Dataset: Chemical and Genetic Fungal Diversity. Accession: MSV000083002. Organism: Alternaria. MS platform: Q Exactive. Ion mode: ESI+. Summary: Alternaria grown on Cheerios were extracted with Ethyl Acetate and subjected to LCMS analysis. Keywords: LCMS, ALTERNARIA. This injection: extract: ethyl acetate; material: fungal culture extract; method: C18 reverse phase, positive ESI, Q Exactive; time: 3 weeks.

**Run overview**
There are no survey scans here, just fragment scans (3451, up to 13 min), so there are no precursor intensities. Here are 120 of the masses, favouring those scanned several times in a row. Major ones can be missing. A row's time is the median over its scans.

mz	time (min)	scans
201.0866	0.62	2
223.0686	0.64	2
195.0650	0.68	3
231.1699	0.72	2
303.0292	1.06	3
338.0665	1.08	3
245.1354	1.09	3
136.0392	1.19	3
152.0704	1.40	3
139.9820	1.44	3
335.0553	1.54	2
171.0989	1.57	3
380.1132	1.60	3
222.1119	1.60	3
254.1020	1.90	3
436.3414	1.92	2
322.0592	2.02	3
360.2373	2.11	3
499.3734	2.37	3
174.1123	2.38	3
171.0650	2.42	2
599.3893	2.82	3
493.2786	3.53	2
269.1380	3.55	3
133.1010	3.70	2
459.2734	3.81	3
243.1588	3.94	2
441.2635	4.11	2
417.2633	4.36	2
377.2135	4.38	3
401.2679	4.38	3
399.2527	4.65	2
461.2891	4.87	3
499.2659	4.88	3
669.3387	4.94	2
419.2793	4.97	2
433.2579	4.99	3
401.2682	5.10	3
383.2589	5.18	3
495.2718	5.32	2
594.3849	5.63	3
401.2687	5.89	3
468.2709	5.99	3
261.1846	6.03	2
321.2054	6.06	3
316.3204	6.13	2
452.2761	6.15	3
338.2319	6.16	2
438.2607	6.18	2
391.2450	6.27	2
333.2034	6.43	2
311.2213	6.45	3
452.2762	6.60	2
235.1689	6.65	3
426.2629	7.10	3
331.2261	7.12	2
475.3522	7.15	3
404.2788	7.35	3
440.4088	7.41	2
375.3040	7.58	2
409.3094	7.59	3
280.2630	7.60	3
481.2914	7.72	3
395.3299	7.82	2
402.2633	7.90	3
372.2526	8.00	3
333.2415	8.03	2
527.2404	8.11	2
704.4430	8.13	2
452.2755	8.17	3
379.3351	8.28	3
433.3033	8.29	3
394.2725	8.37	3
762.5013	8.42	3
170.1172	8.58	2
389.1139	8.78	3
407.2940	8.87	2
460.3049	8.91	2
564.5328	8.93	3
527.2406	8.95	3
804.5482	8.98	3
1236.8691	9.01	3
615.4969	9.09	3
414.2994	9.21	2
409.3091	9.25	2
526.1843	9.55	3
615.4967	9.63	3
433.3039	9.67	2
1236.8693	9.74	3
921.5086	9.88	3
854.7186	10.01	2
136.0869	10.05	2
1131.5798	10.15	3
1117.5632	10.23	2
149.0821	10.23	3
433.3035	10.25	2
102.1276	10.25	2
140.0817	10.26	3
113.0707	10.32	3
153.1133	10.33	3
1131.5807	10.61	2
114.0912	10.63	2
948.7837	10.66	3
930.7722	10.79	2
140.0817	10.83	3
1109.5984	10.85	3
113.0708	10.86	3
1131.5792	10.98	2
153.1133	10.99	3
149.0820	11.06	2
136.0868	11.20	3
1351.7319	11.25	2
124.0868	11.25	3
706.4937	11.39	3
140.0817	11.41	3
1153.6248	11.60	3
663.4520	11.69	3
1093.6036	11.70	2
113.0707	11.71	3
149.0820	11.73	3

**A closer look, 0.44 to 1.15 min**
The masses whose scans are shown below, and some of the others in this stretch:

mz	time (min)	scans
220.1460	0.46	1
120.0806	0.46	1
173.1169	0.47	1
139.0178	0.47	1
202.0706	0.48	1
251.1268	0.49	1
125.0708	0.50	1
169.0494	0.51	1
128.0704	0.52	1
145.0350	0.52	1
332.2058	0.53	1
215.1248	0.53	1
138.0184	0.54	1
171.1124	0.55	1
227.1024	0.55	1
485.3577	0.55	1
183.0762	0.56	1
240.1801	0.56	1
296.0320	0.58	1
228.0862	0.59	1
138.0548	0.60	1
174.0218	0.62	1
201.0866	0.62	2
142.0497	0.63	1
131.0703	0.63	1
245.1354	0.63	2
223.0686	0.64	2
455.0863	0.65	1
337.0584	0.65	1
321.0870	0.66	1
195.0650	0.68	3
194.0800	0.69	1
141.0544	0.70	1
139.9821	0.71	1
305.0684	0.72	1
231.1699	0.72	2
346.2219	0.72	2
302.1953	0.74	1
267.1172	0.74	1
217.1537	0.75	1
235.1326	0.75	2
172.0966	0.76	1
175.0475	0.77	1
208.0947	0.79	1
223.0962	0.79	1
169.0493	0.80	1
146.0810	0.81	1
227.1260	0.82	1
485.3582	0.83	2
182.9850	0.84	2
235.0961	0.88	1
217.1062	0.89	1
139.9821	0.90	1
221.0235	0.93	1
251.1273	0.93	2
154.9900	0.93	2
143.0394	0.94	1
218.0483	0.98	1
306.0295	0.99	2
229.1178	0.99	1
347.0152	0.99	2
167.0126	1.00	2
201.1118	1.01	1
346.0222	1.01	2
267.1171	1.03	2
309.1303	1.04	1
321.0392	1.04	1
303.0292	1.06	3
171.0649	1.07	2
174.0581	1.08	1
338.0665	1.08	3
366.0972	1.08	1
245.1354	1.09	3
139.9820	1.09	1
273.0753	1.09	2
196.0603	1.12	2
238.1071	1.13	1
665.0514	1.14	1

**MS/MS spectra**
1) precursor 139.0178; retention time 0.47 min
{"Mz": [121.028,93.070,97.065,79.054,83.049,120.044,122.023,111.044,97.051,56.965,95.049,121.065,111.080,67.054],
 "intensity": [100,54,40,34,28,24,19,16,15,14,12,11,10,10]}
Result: Tentative composition C10H3O+. May be an in-source fragment. Much of the strong signal is not assigned to this ion.

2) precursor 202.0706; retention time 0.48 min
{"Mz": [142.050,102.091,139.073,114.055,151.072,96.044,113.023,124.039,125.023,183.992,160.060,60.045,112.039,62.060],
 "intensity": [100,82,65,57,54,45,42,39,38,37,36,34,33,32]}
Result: Tentative composition C8H12NO5+. Estimated probability 0.79.
Candidates for C8H13NO6 [M+H-H2O]+, with the chance of each: CC(=O)NC1C(=O)OC(CO)C(O)C1O (0.18); other (0.82)
Assigned peaks: m/z 160.060 C6H10NO4+; m/z 142.050 C6H8NO3+; m/z 125.023 C6H5O3+; m/z 124.039 C6H6NO2+; m/z 114.055 C5H8NO2+; m/z 113.023 C5H5O3+; m/z 112.039 C5H6NO2+; m/z 102.091 C5H12NO+; m/z 96.044 C5H6NO+; m/z 62.060 C2H8NO+; m/z 60.045 C2H6NO+

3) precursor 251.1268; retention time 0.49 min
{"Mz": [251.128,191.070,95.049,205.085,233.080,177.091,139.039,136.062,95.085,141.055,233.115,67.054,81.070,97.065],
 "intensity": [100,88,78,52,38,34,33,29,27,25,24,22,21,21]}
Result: Ion C14H19O4+, likely [M+H]+ of C14H18O4; structure open. Estimated probability 0.82.
Assigned peaks: m/z 251.128 precursor; m/z 205.085 C12H13O3+; m/z 191.070 C11H11O3+; m/z 177.091 C11H13O2+; m/z 141.055 C7H9O3+; m/z 139.039 C7H7O3+; m/z 97.065 C6H9O+; m/z 95.085 C7H11+; m/z 95.049 C6H7O+; m/z 81.070 C6H9+; m/z 67.054 C5H7+

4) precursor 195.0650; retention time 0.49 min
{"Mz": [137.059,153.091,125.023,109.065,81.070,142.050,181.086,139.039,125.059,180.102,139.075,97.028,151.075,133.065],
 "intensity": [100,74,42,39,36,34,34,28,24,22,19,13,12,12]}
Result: Ion C10H11O4+, likely [M+H]+ of C10H10O4; structure open. Estimated probability 0.80.
Assigned peaks: m/z 151.075 C9H11O2+; m/z 139.075 C8H11O2+; m/z 139.039 C7H7O3+; m/z 137.059 C8H9O2+; m/z 133.065 C9H9O+; m/z 125.059 C7H9O2+; m/z 125.023 C6H5O3+; m/z 109.065 C7H9O+; m/z 97.028 C5H5O2+; m/z 81.070 C6H9+

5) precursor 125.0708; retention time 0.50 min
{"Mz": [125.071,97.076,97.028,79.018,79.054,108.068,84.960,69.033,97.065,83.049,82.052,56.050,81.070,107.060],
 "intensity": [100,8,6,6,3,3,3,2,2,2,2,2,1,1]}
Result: Ion C6H9N2O+, likely [M+H]+ of C6H8N2O; structure open. Estimated probability 0.81.
Assigned peaks: m/z 125.071 precursor; m/z 108.068 C6H8N2+•; m/z 107.060 C6H7N2+; m/z 97.076 C5H9N2+; m/z 83.049 C5H7O+; m/z 79.018 C5H3O+; m/z 69.033 C4H5O+; m/z 56.050 C3H6N+

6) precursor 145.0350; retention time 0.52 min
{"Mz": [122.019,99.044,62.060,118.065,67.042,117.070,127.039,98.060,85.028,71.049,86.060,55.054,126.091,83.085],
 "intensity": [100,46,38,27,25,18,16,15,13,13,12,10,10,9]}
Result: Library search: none. Formula: undetermined. Small ions: 99.044 C5H7O2+, 85.028 C4H5O2+, 71.049 C4H7O+.

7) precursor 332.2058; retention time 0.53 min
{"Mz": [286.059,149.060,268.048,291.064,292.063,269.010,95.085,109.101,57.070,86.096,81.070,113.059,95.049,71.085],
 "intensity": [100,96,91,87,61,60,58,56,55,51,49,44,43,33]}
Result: Tentative composition C16H30NO6+. This scan alone may not settle the call. Estimated probability 0.77.
Assigned peaks: m/z 149.060 C9H9O2+; m/z 113.059 C6H9O2+; m/z 109.101 C8H13+; m/z 95.085 C7H11+; m/z 95.049 C6H7O+; m/z 81.070 C6H9+; m/z 71.085 C5H11+; m/z 57.070 C4H9+

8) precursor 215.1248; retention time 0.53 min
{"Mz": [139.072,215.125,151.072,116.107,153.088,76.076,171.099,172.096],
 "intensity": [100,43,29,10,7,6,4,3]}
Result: [M+H]+ of C7H14N6O2; best candidate, uncertain: 2-N,4-N-bis(methoxymethyl)-1,3,5-triazine-2,4,6-triamine, COCNc1nc(N)nc(NCOC)n1. Estimated probability 0.67. Class: Triazines.
Candidates for C7H14N6O2 [M+H]+, with the chance of each: 2-N,4-N-bis(methoxymethyl)-1,3,5-triazine-2,4,6-triamine, COCNc1nc(N)nc(NCOC)n1 (0.67); 2-N,2-N-bis(methoxymethyl)-1,3,5-triazine-2,4,6-triamine, COCN(COC)c1nc(N)nc(N)n1 (0.10); other (0.23)
Assigned peaks: m/z 215.125 precursor; m/z 76.076 C3H10NO+

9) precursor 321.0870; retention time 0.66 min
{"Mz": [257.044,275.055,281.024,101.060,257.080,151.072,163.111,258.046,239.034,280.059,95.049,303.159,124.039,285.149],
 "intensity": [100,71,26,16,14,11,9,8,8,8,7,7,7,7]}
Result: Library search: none. Formula: undetermined. Small ions: 163.111 C11H15O+, 124.039 C6H6NO2+, 101.060 C5H9O2+, 95.049 C6H7O+.

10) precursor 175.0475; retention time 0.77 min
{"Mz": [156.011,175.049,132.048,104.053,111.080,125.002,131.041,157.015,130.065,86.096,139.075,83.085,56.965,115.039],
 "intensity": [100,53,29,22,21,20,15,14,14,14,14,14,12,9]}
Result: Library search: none. Formula: undetermined. Small ions: 115.039 C5H7O3+.

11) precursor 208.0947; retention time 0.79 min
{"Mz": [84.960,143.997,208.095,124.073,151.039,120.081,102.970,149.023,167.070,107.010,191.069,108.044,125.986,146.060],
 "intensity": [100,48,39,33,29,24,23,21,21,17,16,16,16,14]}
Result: Tentative composition C9H15NNaO3+. This ion alone may not settle the call.

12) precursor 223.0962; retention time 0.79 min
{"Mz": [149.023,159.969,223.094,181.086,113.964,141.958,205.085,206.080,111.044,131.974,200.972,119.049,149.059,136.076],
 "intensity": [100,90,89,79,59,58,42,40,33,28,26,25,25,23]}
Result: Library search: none. Formula: undetermined. Losses from the precursor: H2O to 205.085, C2H2O to 181.086. Small ions: 111.044 C6H7O2+.

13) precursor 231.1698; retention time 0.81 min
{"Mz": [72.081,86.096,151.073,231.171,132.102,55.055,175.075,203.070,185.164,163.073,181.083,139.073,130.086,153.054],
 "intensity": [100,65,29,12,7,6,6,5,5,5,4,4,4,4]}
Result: Ion C11H23N2O3+, likely [M+H]+ of C11H22N2O3; structure open. Estimated probability 0.99. Class: Carboxylic acids and derivatives.
Candidates for C11H22N2O3 [M+H]+, with the chance of each: Valylleucine, CC(C)CC(NC(=O)C(N)C(C)C)C(=O)O (0.14); ValylIsoleucine, CCC(C)C(NC(=O)C(N)C(C)C)C(=O)O (0.06); other (0.80)
Assigned peaks: m/z 231.171 precursor; m/z 185.164 C10H21N2O+; m/z 132.102 C6H14NO2+; m/z 86.096 C5H12N+; m/z 72.081 C4H10N+; m/z 55.055 C4H7+

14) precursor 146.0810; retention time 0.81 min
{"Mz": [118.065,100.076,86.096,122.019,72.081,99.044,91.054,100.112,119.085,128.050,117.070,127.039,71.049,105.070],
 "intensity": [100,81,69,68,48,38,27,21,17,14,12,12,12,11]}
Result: Ion C6H12NO3+, likely [M+H]+ of C6H11NO3; structure open.

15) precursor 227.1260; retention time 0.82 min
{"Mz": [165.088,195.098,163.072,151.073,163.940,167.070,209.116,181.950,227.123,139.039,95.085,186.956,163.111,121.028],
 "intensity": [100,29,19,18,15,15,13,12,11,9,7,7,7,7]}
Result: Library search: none. Formula: undetermined. Losses from the precursor: H2O to 209.116. Small ions: 163.111 C11H15O+, 139.039 C7H7O3+, 95.085 C7H11+.

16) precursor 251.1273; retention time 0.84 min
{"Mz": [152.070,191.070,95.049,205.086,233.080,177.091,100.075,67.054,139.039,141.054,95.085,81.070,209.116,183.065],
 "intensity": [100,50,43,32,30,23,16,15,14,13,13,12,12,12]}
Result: Ion C14H19O4+, likely [M+H]+ of C14H18O4; structure open. Estimated probability 0.80.
Assigned peaks: m/z 209.116 C12H17O3+; m/z 205.086 C12H13O3+; m/z 191.070 C11H11O3+; m/z 183.065 C9H11O4+; m/z 177.091 C11H13O2+; m/z 141.054 C7H9O3+; m/z 139.039 C7H7O3+; m/z 95.085 C7H11+; m/z 95.049 C6H7O+; m/z 81.070 C6H9+; m/z 67.054 C5H7+

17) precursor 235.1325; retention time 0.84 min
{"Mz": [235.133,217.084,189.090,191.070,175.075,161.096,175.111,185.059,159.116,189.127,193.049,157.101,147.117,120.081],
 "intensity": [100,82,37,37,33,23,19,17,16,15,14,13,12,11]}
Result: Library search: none. Formula: undetermined. Losses from the precursor: CH2O2 to 189.127, C2H6O to 189.090, C2H4O2 to 175.111. Small ions: 159.116 C12H15+, 157.101 C12H13+, 147.117 C11H15+.

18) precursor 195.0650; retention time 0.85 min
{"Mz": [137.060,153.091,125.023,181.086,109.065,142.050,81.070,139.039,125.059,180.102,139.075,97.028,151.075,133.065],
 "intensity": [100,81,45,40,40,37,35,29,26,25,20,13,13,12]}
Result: Ion C10H11O4+, likely [M+H]+ of C10H10O4; structure open. Estimated probability 0.80.
Assigned peaks: m/z 151.075 C9H11O2+; m/z 139.075 C8H11O2+; m/z 139.039 C7H7O3+; m/z 137.060 C8H9O2+; m/z 133.065 C9H9O+; m/z 125.059 C7H9O2+; m/z 125.023 C6H5O3+; m/z 109.065 C7H9O+; m/z 97.028 C5H5O2+; m/z 81.070 C6H9+

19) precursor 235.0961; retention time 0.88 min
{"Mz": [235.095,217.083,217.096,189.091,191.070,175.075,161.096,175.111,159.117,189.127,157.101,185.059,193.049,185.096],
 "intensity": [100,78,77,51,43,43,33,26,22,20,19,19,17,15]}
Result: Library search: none. Formula: undetermined. Losses from the precursor: C3H6 to 193.049, CH2O2 to 189.091, C2H4O2 to 175.075, C2H2O3 to 161.096. Small ions: 159.117 C12H15+, 157.101 C12H13+.

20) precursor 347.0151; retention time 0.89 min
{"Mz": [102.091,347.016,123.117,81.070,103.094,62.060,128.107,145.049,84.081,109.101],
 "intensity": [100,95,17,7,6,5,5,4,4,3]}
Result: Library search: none. Candidate ion formulas, none certain: C13H17BrClN2O2+ 0.17. Small ions: 123.117 C9H15+, 102.091 C5H12NO+, 81.070 C6H9+, 62.060 C2H8NO+.

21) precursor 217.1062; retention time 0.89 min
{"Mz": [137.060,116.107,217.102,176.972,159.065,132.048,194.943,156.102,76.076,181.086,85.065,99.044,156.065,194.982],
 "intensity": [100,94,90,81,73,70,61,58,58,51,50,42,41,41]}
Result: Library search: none. Formula: undetermined. Losses from the precursor: 2 H2O to 181.086, C5H8O4 to 85.065. Small ions: 159.065 C7H11O4+, 156.102 C8H14NO2+, 156.065 C7H10NO3+, 99.044 C5H7O2+, 85.065 C5H9O+, 76.076 C3H10NO+.

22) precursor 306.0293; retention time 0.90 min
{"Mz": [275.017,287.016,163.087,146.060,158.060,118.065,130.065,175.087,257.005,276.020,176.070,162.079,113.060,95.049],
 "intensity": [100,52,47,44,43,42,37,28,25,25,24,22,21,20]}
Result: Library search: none. Formula: undetermined. Small ions: 130.065 C9H8N+, 118.065 C8H8N+, 113.060 C6H9O2+, 95.049 C6H7O+.

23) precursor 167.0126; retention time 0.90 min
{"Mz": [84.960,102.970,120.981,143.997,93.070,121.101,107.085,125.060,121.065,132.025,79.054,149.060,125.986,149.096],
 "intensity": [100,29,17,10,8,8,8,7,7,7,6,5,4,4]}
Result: Likely inorganic or metal-containing ion. Estimated probability 0.80.

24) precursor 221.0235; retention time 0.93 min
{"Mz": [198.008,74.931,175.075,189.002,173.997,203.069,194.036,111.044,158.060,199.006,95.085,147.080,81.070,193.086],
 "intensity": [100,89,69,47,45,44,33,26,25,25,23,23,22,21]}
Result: Likely calcium adduct ion: CaC5H12N3O2Cl+. Estimated probability 0.56.

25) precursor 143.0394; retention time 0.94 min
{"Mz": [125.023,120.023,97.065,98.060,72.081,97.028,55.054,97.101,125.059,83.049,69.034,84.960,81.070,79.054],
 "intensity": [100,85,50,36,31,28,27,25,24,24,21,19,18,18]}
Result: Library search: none. Formula: undetermined. Small ions: 98.060 C5H8NO+, 97.065 C6H9O+, 83.049 C5H7O+, 81.070 C6H9+, 79.054 C6H7+, 69.034 C4H5O+.

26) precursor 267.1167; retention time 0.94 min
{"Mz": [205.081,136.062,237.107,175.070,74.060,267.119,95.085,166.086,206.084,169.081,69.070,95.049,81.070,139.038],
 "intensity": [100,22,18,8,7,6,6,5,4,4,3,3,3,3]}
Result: Ion C8H16N6NaO3+, likely [M+Na]+ of C8H16N6O3; structure open. This scan alone may not settle the call. Estimated probability 0.71.
Candidates for C8H16N6O3 [M+Na]+, with the chance of each: COCN(COC)c1nc(N)nc(NCO)n1 (0.29); COCNc1nc(NCO)nc(NCOC)n1 (0.06); COCNc1nc(N)nc(N(CO)COC)n1 (0.03); other (0.62)
Assigned peaks: m/z 267.119 precursor; m/z 237.107 C7H14N6NaO2+; m/z 205.081 C6H10N6NaO+; m/z 136.062 C5H6N5+; m/z 74.060 C3H8NO+

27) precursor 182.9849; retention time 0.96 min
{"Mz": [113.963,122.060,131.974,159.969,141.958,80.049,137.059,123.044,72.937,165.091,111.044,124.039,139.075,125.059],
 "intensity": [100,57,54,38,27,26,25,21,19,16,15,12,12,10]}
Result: Likely iron adduct ion: FeC5H7N2O2+. This scan alone may not settle the call. Estimated probability 0.92.

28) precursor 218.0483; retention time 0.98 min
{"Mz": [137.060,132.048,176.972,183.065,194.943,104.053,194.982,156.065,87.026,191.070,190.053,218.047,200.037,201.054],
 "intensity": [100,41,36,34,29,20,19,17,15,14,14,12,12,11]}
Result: Tentative composition C8H12NO4S+. This scan alone may not settle the call. Estimated probability 0.73.
Assigned peaks: m/z 218.047 precursor; m/z 200.037 C8H10NO3S+; m/z 190.053 C7H12NO3S+; m/z 156.065 C7H10NO3+; m/z 137.060 C8H9O2+; m/z 132.048 C5H10NOS+; m/z 104.053 C4H10NS+; m/z 87.026 C4H7S+

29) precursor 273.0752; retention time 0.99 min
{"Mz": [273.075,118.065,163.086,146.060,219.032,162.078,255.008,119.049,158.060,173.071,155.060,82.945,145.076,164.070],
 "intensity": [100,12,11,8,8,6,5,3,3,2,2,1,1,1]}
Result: Likely calcium adduct ion: CaC9H17N2O5+. Estimated probability 0.50.

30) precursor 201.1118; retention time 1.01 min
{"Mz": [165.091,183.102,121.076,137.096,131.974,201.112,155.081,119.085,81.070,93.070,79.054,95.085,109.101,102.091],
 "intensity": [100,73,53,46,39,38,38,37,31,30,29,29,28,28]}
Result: Ion C10H17O4+, likely [M+H]+ of C10H16O4; structure open. Estimated probability 0.77.
Assigned peaks: m/z 201.112 precursor; m/z 165.091 C10H13O2+; m/z 137.096 C9H13O+; m/z 119.085 C9H11+; m/z 109.101 C8H13+; m/z 95.085 C7H11+; m/z 93.070 C7H9+; m/z 81.070 C6H9+; m/z 79.054 C6H7+

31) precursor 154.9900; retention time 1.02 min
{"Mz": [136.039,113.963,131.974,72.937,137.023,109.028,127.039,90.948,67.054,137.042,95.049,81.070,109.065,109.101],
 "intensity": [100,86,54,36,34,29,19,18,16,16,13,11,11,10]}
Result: Likely iron adduct ion: FeC4H7N2O+. Estimated probability 0.94.

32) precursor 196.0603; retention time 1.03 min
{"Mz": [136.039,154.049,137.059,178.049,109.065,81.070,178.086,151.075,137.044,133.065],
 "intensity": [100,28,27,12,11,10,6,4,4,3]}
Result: Ion C9H10NO4+, likely [M+H]+ of C9H9NO4; structure open. Estimated probability 1.00. Class: Benzene and substituted derivatives.
Candidates for C9H9NO4 [M+H]+, with the chance of each: 4-acetamidosalicylic acid, CC(=O)Nc1ccc(C(=O)O)c(O)c1 (0.09); N-Acetyl Mesalazine, CC(=O)Nc1ccc(O)c(C(=O)O)c1 (0.07); 3-Acetamido-4-hydroxybenzoic acid, CC(=O)Nc1cc(C(=O)O)ccc1O (0.03); other (0.81)
Assigned peaks: m/z 178.049 C9H8NO3+; m/z 154.049 C7H8NO3+; m/z 137.059 C8H9O2+; m/z 136.039 C7H6NO2+; m/z 109.065 C7H9O+; m/z 81.070 C6H9+

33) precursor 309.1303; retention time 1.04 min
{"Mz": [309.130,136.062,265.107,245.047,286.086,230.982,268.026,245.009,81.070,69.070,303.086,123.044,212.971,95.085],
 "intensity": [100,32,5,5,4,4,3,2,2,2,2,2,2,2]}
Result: Tentative composition C14H22NaO6+. This ion alone may not settle the call.

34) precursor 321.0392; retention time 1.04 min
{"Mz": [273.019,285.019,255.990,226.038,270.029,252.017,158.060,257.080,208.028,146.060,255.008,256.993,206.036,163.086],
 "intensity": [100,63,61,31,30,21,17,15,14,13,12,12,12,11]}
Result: [M+H]+ of C12H14Cl2N2O4; a weak lead is NC(=O)c1ccc(C(O)C(CO)NC(=O)C(Cl)Cl)cc1 or something close to it. Estimated probability 0.51.
Candidates for C12H14Cl2N2O4 [M+H]+, with the chance of each: NC(=O)c1ccc(C(O)C(CO)NC(=O)C(Cl)Cl)cc1 (0.41); other (0.59)
Assigned peaks: m/z 285.019 C12H11Cl2N2O2+; m/z 273.019 C11H11Cl2N2O2+; m/z 255.008 C11H9Cl2N2O+; m/z 208.028 C8H12Cl2NO+; m/z 206.036 C11H9ClNO+; m/z 163.086 C9H11N2O+; m/z 158.060 C10H8NO+; m/z 146.060 C9H8NO+

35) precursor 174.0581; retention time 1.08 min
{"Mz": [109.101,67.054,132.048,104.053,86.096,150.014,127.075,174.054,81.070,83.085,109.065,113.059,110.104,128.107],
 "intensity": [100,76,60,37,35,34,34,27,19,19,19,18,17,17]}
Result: Ion C7H12NO2S+, likely [M+H]+ of C7H11NO2S; structure open. This scan alone may not settle the call. Estimated probability 0.75.
Candidates for C7H11NO2S [M+H]+, with the chance of each: N-[(3R,4S)-4-methyl-2-oxothiolan-3-yl]acetamide, CC(=O)NC1C(=O)SCC1C (0.19); other (0.81)
Assigned peaks: m/z 132.048 C5H10NOS+; m/z 127.075 C7H11O2+; m/z 113.059 C6H9O2+; m/z 109.065 C7H9O+; m/z 104.053 C4H10NS+; m/z 86.096 C5H12N+; m/z 83.085 C6H11+; m/z 81.070 C6H9+; m/z 67.054 C5H7+

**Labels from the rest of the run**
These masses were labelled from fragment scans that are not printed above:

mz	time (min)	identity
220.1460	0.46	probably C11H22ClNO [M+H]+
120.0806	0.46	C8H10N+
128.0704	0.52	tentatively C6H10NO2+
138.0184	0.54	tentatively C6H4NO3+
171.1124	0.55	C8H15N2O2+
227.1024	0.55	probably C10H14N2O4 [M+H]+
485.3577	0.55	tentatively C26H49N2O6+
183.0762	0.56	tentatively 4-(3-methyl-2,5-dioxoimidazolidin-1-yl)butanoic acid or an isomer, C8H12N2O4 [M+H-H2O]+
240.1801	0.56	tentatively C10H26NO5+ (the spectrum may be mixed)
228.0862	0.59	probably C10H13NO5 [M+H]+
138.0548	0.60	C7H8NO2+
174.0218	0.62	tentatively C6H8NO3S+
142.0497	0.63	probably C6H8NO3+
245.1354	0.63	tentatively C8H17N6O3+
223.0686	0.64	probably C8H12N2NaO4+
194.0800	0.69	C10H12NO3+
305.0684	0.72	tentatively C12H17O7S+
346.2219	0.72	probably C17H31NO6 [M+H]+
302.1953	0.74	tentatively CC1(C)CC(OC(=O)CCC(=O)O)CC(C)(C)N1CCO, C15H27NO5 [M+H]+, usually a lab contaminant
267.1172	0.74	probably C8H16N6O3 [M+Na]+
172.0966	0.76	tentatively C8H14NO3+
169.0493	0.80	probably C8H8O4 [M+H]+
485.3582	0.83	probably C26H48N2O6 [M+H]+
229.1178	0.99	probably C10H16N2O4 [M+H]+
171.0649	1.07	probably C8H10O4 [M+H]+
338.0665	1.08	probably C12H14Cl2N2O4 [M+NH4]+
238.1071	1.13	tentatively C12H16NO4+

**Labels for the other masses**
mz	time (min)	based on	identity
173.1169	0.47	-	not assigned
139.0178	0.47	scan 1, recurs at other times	tentatively C10H3O+ (the spectrum may be mixed) (perhaps background, or a peak's tail)
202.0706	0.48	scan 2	tentatively C8H12NO5+
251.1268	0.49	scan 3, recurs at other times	probably C14H18O4 [M+H]+ (perhaps background, or a peak's tail)
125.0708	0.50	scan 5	probably C6H8N2O [M+H]+
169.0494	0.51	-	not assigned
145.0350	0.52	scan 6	not assigned
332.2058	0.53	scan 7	tentatively C16H30NO6+
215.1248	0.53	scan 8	tentatively 2-N,4-N-bis(methoxymethyl)-1,3,5-triazine-2,4,6-triamine, C7H14N6O2 [M+H]+, usually a lab contaminant
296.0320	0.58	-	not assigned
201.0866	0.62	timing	probably [M+H]+ of the molecule that gives 183.0762 (C8H12N2O4)
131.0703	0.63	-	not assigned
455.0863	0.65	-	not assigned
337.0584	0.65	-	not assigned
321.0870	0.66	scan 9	not assigned
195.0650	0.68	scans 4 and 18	probably C10H10O4 [M+H]+
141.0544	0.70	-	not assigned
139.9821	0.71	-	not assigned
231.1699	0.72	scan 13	probably C11H22N2O3 [M+H]+
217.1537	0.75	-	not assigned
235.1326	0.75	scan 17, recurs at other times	not assigned (perhaps background, or a peak's tail)
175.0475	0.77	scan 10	not assigned
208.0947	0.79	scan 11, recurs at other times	tentatively C9H15NNaO3+ (perhaps background, or a peak's tail)
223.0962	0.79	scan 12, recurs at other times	not assigned (perhaps background, or a peak's tail)
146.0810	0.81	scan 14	probably C6H11NO3 [M+H]+
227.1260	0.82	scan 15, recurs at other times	not assigned (perhaps background, or a peak's tail)
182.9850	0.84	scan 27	probably an iron adduct ion
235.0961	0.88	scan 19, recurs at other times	not assigned (perhaps background, or a peak's tail)
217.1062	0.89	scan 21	not assigned
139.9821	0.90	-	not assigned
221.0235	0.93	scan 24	probably a calcium adduct ion
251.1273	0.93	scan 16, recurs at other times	probably C14H18O4 [M+H]+ (perhaps background, or a peak's tail)
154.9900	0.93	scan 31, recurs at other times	probably an iron adduct ion (perhaps background, or a peak's tail)
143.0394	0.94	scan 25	not assigned
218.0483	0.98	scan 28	tentatively C8H12NO4S+
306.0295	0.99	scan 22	not assigned
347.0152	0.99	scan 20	not assigned
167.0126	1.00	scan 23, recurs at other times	probably an inorganic or metal-containing ion (perhaps background, or a peak's tail)
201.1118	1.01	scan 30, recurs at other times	probably C10H16O4 [M+H]+ (perhaps background, or a peak's tail)
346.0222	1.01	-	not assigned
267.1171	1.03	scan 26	probably C8H16N6O3 [M+Na]+
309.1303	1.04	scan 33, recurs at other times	tentatively C14H22NaO6+ (perhaps background, or a peak's tail)
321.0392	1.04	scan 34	tentatively NC(=O)c1ccc(C(O)C(CO)NC(=O)C(Cl)Cl)cc1 or an isomer, C12H14Cl2N2O4 [M+H]+
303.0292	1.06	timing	probably [M+H-H2O]+ of the molecule that gives 321.0392 (tentatively NC(=O)c1ccc(C(O)C(CO)NC(=O)C(Cl)Cl)cc1 or an isomer)
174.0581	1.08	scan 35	probably C7H11NO2S [M+H]+
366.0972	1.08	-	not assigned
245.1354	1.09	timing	probably [M+H]+ of the molecule that gives 267.1171 (C8H16N6O3)
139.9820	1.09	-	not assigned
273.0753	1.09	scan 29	probably a calcium adduct ion
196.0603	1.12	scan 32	probably C9H9NO4 [M+H]+
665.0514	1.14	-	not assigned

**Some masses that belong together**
- At 0.56 min, 2 masses probably come from one molecule, tentatively 4-(3-methyl-2,5-dioxoimidazolidin-1-yl)butanoic acid or an isomer (C8H12N2O4): 183.0762 [M+H-H2O]+ and 201.0866 [M+H]+.
- At 1.03 min, 2 masses probably come from one molecule, C8H16N6O3: 267.1171 [M+Na]+ and 245.1354 [M+H]+.
- At 1.04 min, 2 masses probably come from one molecule, tentatively NC(=O)c1ccc(C(O)C(CO)NC(=O)C(Cl)Cl)cc1 or an isomer (C12H14Cl2N2O4): 321.0392 [M+H]+ and 303.0292 [M+H-H2O]+.